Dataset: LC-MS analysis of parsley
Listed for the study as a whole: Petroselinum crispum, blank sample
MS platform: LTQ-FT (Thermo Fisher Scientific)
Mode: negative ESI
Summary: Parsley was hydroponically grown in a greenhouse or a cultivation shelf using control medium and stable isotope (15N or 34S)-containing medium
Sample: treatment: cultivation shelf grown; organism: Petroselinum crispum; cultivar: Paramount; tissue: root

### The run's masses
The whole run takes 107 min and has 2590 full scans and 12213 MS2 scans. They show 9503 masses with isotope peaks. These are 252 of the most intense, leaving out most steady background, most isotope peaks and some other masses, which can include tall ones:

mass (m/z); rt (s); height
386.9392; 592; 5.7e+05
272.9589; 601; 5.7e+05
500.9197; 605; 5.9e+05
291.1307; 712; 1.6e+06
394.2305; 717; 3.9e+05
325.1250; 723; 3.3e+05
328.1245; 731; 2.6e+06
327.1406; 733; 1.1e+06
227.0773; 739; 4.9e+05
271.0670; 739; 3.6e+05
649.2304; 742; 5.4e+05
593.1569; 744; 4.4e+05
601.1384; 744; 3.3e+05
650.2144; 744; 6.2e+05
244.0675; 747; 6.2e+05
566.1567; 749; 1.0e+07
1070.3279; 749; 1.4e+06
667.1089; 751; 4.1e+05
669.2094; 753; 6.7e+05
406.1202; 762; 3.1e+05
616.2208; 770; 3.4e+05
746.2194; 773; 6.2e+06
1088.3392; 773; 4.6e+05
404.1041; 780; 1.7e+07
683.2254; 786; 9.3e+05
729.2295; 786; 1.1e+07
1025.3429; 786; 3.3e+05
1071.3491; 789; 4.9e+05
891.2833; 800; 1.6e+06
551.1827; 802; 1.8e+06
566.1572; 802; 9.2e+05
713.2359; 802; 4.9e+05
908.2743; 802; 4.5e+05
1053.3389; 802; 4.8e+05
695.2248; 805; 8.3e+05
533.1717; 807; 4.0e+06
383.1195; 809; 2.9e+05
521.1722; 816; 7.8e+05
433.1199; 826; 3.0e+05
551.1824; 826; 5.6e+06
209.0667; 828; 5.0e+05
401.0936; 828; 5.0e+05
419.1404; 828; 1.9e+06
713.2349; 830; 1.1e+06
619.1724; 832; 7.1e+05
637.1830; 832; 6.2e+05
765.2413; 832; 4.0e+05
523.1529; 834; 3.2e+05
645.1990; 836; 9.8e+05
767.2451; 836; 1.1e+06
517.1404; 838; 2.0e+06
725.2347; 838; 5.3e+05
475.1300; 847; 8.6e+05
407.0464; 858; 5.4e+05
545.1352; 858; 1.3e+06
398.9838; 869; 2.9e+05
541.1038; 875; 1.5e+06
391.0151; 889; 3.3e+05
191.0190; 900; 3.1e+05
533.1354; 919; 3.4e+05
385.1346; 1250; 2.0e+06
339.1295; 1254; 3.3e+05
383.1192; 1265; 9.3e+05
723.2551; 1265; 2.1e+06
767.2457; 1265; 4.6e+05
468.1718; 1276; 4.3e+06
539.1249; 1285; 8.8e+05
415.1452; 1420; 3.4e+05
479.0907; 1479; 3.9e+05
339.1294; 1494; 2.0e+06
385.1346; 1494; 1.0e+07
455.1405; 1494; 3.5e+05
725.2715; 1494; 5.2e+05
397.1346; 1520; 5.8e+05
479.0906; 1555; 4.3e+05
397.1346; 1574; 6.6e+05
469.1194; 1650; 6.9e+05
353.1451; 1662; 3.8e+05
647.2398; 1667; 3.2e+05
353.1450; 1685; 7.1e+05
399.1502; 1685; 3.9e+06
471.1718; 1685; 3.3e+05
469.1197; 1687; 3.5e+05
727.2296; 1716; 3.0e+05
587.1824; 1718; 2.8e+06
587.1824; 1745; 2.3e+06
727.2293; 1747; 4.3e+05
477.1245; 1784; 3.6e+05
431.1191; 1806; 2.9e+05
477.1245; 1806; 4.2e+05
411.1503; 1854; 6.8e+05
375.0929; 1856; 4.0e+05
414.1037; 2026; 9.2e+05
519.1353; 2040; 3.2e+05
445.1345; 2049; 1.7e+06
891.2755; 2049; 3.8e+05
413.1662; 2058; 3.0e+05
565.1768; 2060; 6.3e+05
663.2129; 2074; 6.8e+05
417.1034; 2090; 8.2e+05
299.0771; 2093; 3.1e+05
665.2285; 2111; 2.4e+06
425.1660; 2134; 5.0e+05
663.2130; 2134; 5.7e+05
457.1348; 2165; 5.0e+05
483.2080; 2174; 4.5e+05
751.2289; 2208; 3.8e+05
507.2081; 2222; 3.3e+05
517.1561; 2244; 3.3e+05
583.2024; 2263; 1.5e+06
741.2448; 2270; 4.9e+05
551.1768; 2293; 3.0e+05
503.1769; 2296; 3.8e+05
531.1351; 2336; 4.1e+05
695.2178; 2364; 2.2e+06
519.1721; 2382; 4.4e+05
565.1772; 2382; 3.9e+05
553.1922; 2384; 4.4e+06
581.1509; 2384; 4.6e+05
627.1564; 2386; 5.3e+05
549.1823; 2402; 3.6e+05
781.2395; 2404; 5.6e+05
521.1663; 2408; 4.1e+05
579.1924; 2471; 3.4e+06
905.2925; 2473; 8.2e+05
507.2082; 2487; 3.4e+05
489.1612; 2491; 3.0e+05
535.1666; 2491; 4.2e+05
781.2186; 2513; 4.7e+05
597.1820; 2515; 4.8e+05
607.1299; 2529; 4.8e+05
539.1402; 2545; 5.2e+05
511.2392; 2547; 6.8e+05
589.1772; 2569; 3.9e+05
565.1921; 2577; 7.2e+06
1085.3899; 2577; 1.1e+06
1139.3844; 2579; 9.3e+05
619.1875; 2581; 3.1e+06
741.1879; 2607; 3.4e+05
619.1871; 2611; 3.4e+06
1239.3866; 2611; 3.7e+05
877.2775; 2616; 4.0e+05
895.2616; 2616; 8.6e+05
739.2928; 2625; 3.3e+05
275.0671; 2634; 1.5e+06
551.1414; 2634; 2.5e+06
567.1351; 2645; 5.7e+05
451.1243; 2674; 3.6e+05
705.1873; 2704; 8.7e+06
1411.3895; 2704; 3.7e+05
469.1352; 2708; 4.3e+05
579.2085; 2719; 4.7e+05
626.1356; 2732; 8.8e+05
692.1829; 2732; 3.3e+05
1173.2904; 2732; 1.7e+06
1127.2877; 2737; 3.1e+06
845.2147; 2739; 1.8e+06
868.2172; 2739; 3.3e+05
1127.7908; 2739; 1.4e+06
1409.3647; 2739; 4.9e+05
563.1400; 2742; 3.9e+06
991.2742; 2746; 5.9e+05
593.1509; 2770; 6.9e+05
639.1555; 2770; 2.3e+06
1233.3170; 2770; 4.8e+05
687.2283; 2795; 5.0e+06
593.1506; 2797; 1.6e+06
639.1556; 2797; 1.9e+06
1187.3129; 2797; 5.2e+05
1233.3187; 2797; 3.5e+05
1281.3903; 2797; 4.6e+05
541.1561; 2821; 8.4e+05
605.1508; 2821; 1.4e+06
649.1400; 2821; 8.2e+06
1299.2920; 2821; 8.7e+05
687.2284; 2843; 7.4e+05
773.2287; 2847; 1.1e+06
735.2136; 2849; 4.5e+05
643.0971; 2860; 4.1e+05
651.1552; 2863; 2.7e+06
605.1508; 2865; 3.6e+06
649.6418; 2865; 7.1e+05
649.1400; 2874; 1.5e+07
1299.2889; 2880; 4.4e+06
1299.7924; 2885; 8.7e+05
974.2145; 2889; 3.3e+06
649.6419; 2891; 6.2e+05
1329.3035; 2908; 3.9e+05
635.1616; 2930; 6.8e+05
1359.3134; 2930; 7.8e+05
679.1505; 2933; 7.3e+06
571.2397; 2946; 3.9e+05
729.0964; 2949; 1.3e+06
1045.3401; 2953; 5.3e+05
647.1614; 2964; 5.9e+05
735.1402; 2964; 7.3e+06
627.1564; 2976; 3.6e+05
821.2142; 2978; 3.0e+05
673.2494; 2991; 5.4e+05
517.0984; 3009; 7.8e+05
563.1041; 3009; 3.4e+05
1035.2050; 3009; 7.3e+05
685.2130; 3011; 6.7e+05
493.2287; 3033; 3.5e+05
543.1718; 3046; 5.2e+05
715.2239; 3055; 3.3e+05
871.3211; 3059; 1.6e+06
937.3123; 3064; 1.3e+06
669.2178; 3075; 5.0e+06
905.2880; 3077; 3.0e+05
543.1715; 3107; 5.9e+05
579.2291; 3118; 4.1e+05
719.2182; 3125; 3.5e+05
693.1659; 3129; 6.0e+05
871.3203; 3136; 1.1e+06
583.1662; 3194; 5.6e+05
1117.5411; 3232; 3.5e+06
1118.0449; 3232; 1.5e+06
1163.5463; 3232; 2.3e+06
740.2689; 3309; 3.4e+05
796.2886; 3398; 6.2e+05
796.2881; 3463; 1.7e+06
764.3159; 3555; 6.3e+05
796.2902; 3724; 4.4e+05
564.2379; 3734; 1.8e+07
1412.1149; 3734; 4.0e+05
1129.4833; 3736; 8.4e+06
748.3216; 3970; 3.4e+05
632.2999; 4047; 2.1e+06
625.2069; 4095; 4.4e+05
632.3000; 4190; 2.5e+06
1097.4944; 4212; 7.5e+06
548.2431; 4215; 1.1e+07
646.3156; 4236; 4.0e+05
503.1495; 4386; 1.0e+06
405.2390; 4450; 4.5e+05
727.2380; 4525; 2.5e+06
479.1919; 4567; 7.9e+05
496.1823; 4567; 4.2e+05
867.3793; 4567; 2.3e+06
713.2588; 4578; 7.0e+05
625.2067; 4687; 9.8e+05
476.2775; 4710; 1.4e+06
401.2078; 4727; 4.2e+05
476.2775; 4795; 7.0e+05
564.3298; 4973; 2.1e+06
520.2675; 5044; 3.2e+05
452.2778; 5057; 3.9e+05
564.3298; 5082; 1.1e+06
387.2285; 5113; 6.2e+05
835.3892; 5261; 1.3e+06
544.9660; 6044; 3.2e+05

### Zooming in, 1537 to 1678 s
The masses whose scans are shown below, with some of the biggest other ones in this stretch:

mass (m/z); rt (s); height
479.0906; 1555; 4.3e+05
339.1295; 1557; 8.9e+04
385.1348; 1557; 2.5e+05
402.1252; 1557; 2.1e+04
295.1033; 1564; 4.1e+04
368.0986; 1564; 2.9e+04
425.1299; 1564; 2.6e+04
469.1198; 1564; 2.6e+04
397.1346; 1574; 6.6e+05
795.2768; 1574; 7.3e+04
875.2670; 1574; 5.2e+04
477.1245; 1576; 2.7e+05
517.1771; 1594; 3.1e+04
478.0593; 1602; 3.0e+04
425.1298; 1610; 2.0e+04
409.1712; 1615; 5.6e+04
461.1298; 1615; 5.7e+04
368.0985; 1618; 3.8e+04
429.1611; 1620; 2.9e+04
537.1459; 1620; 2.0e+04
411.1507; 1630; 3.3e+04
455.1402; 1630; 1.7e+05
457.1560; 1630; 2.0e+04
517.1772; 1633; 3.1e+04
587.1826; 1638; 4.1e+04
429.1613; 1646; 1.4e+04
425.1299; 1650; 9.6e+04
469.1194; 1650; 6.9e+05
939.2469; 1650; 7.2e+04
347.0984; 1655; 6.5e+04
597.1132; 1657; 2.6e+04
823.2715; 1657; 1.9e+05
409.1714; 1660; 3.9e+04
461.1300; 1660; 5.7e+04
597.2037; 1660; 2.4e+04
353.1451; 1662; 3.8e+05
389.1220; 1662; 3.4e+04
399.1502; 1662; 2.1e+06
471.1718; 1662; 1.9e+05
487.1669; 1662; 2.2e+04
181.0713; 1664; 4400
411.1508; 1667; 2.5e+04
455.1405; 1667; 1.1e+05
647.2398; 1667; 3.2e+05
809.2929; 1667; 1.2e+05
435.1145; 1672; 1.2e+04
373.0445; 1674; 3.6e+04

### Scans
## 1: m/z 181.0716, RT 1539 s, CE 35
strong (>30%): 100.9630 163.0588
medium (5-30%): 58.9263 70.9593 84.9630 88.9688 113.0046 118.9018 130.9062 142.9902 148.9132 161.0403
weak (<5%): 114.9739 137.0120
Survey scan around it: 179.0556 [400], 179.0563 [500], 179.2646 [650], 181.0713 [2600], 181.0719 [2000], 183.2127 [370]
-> Tentative composition C6H13O6-. Much of the strong signal is not assigned to this ion.

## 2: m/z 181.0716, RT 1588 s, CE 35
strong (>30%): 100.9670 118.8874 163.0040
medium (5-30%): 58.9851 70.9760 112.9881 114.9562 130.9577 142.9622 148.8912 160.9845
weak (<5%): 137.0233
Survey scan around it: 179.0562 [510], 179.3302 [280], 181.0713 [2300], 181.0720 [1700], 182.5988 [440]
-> Tentative composition C6H13O6-. Much of the strong signal is not assigned to this ion.

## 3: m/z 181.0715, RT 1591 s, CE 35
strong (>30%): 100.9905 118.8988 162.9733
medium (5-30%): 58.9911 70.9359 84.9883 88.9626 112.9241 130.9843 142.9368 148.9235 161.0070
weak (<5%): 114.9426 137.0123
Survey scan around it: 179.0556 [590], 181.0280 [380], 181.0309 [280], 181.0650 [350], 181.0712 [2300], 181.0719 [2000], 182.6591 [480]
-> Tentative composition C6H13O6-. Much of the strong signal is not assigned to this ion. The spectrum may be mixed.

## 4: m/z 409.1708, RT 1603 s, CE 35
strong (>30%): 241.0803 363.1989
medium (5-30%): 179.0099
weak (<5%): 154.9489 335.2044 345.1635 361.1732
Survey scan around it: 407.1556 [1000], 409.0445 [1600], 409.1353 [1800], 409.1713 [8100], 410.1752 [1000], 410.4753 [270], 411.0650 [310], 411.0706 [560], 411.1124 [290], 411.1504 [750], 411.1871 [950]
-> Tentative composition C17H29O11-. This scan alone may not settle the call. Much of the strong signal is not assigned to this ion.

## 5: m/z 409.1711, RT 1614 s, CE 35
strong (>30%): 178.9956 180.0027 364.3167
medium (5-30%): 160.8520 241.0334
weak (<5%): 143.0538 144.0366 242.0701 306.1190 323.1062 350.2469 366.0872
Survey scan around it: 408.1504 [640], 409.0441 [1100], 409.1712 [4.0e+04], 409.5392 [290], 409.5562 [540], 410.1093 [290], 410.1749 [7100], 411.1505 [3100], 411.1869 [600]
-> Composition C17H29O11-; not identified further. This scan alone may not settle the call. Much of the strong signal is not assigned to this ion.

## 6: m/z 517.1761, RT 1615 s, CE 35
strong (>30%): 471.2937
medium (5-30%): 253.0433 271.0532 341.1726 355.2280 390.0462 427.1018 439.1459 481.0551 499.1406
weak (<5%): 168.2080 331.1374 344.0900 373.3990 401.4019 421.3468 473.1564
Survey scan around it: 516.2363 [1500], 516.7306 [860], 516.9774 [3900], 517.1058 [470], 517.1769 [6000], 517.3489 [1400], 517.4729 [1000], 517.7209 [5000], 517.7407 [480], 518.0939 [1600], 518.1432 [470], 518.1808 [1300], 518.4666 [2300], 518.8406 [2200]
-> Tentative composition C19H33O16-. This scan alone may not settle the call. Much of the strong signal is not assigned to this ion. The spectrum may be mixed.

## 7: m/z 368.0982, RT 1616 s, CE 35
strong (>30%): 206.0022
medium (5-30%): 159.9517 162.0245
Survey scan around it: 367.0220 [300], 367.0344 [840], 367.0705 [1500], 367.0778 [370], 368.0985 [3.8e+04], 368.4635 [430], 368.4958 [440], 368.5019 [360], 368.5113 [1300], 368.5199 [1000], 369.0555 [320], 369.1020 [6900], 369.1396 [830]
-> Composition C16H18NO9-; not identified further. This scan alone may not settle the call.

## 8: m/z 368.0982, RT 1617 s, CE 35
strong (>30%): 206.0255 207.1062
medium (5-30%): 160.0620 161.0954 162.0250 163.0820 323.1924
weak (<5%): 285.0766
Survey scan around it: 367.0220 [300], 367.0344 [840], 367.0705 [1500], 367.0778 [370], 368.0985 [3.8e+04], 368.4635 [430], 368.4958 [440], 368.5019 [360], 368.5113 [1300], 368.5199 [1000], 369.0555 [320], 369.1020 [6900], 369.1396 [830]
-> C16H18NO9-; most likely C16H19NO9 as [M-H]-. No structure assigned. This scan alone may not settle the call.
Peaks:
160.0620: C6H10NO4-

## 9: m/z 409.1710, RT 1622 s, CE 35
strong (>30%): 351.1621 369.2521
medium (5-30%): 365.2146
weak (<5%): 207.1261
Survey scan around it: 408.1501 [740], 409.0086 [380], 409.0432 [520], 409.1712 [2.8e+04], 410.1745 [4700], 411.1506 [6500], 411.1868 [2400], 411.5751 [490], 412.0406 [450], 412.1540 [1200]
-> Composition C17H29O11-; not identified further. This scan alone may not settle the call. Much of the strong signal is not assigned to this ion.

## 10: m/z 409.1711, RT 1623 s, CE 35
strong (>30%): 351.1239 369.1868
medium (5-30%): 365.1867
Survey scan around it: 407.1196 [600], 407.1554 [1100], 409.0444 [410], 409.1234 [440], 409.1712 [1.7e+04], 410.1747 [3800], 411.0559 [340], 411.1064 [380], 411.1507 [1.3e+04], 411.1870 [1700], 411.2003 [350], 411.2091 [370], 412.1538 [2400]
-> Composition C17H29O11-; not identified further. This scan alone may not settle the call. Much of the strong signal is not assigned to this ion.

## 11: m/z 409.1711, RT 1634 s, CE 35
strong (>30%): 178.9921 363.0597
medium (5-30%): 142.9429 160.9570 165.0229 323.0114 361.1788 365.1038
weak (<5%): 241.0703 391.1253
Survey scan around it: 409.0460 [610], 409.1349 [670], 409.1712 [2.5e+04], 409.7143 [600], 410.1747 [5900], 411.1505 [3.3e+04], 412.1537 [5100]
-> Composition C17H29O11-; not identified further. This scan alone may not settle the call. Much of the strong signal is not assigned to this ion.

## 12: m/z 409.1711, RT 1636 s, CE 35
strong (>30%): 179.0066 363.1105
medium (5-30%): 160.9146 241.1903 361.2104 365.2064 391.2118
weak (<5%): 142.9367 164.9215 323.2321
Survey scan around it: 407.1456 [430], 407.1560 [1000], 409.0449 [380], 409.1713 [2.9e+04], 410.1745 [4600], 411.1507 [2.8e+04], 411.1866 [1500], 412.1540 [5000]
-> Composition C17H29O11-; not identified further. This scan alone may not settle the call. Much of the strong signal is not assigned to this ion.

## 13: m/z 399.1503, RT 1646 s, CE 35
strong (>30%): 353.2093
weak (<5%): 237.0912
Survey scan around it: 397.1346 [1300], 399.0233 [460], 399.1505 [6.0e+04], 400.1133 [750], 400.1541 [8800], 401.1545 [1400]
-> Tentative composition C15H27O12-. This scan alone may not settle the call. Much of the strong signal is not assigned to this ion.

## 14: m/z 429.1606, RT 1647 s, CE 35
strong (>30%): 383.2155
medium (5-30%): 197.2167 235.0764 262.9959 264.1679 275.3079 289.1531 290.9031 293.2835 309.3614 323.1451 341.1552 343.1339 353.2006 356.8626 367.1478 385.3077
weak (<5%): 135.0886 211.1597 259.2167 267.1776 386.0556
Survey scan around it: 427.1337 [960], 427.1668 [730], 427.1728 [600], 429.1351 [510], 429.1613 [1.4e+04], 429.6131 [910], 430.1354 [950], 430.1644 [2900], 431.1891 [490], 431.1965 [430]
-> Tentative composition C16H29O13-. This ion alone may not settle the call. Much of the strong signal is not assigned to this ion.

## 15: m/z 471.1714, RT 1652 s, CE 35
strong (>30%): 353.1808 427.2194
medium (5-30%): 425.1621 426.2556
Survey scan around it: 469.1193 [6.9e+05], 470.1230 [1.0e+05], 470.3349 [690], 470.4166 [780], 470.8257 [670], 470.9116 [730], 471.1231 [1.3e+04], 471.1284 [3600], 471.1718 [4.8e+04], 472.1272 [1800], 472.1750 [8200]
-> Tentative composition C18H31O14-.
Peaks:
353.1808: C15H29O9-
Chance of each structure:
CC1OC(OC2C(O)OC(CO)C(O)C2OC2OC(C)C(O)C(O)C2O)C(O)C(O)C1O as [M-H]-, p=9%
Lentztrehalose C, CC(C)(O)C1COC2C(CO)OC(OC3OC(CO)C(O)C(O)C3O)C(O)C2O1 as [M+HCOO]-, p=6%
not listed, p=85%

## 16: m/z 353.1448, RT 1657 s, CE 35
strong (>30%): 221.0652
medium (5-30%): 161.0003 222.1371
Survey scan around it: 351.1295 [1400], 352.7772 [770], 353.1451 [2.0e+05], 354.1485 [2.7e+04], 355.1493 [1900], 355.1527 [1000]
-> Appears at about the same time as scan 13, and together they fit one molecule, C14H26O10, as [M+HCOO]- there and [M-H]- here. That would make the ion C14H25O10-.

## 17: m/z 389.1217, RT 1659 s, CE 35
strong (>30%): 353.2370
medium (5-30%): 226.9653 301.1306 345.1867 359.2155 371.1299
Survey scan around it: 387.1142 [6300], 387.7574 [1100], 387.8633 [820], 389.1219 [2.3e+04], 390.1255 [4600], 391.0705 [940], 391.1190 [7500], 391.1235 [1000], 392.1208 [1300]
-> This mass peaks at the same time as that of scan 13, and together they fit one molecule, C14H26O10, as [M+HCOO]- there and [M+Cl]- here. The ion is then C14H26ClO10-.

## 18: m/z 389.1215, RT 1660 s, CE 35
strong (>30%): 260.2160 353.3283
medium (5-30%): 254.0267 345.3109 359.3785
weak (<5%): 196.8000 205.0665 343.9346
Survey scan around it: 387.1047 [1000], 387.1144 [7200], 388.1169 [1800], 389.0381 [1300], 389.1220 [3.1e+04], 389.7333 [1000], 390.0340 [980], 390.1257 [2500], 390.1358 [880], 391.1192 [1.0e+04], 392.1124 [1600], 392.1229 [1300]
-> This mass peaks at the same time as that of scan 13, and the two masses fit one molecule, C14H26O10, as [M+HCOO]- there and [M+Cl]- here. The ion is then C14H26ClO10-.

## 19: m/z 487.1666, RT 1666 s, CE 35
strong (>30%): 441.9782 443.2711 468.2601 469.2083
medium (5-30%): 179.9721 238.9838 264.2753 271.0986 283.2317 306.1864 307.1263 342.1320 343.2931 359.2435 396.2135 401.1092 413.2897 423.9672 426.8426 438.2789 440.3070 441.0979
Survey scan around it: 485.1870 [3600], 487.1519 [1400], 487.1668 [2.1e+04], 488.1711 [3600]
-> Tentative composition C18H31O15-. Much of the strong signal is not assigned to this ion.

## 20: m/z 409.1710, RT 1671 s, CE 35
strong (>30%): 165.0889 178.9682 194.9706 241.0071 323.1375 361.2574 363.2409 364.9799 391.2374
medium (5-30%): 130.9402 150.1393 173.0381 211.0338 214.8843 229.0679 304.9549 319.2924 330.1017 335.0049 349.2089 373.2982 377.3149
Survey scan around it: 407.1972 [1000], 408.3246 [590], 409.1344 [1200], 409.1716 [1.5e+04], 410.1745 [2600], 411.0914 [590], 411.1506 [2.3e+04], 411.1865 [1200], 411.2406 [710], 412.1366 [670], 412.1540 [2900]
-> Tentative composition C17H29O11-. Much of the strong signal is not assigned to this ion.

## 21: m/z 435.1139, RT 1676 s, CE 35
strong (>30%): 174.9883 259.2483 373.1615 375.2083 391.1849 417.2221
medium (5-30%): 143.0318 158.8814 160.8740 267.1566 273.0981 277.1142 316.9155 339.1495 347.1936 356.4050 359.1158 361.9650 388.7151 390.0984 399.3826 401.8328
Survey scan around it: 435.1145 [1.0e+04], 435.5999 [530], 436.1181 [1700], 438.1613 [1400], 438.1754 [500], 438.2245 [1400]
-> Tentative composition C17H23O13-. Much of the strong signal is not assigned to this ion.

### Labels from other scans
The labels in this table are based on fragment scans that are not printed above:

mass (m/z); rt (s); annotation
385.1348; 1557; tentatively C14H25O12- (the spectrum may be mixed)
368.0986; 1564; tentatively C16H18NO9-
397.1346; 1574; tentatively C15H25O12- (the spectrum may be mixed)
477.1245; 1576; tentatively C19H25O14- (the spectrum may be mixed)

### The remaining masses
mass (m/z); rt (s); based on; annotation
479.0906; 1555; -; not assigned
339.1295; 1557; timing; probably [M-H]- of the molecule that gives 385.1348 (tentatively C13H24O10)
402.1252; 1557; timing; probably [M+NO3]- of the molecule that gives 385.1348 (tentatively C13H24O10)
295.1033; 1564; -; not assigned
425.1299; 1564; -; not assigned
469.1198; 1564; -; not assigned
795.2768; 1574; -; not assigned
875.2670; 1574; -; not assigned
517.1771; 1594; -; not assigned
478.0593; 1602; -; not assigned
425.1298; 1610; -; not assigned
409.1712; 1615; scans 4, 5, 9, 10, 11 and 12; tentatively C17H29O11- (the spectrum may be mixed)
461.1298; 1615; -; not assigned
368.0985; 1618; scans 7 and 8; probably C16H19NO9 [M-H]-
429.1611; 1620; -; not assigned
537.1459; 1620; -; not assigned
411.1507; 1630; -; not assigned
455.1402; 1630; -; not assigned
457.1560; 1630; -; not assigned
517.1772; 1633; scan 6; tentatively C19H33O16- (the spectrum may be mixed)
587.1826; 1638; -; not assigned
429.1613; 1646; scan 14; tentatively C16H29O13- (the spectrum may be mixed)
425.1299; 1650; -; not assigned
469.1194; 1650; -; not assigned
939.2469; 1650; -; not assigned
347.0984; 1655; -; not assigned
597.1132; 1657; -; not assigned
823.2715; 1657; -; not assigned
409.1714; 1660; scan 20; tentatively C17H29O11- (the spectrum may be mixed)
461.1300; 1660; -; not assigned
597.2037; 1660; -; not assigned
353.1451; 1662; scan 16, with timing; probably [M-H]- of the molecule that gives 399.1502 (tentatively C14H26O10)
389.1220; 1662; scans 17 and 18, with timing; probably [M+Cl]- of the molecule that gives 399.1502 (tentatively C14H26O10)
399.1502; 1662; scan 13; tentatively C15H27O12- (the spectrum may be mixed), which with 353.1451 and 389.1220 fits [M+HCOO]- of C14H26O10
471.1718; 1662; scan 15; tentatively C18H31O14-
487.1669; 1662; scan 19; tentatively C18H31O15- (the spectrum may be mixed)
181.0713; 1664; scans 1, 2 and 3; tentatively C6H13O6- (the spectrum may be mixed)
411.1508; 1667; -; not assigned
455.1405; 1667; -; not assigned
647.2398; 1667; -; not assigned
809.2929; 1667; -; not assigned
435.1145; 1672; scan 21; tentatively C17H23O13- (the spectrum may be mixed)
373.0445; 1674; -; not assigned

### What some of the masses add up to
- At 1557 s, 3 masses probably come from one molecule, C13H24O10: 385.1348 [M+HCOO]-, 339.1295 [M-H]- and 402.1252 [M+NO3]-.
- At 1662 s, 3 masses probably come from one molecule, C14H26O10: 399.1502 [M+HCOO]-, 353.1451 [M-H]- and 389.1220 [M+Cl]-.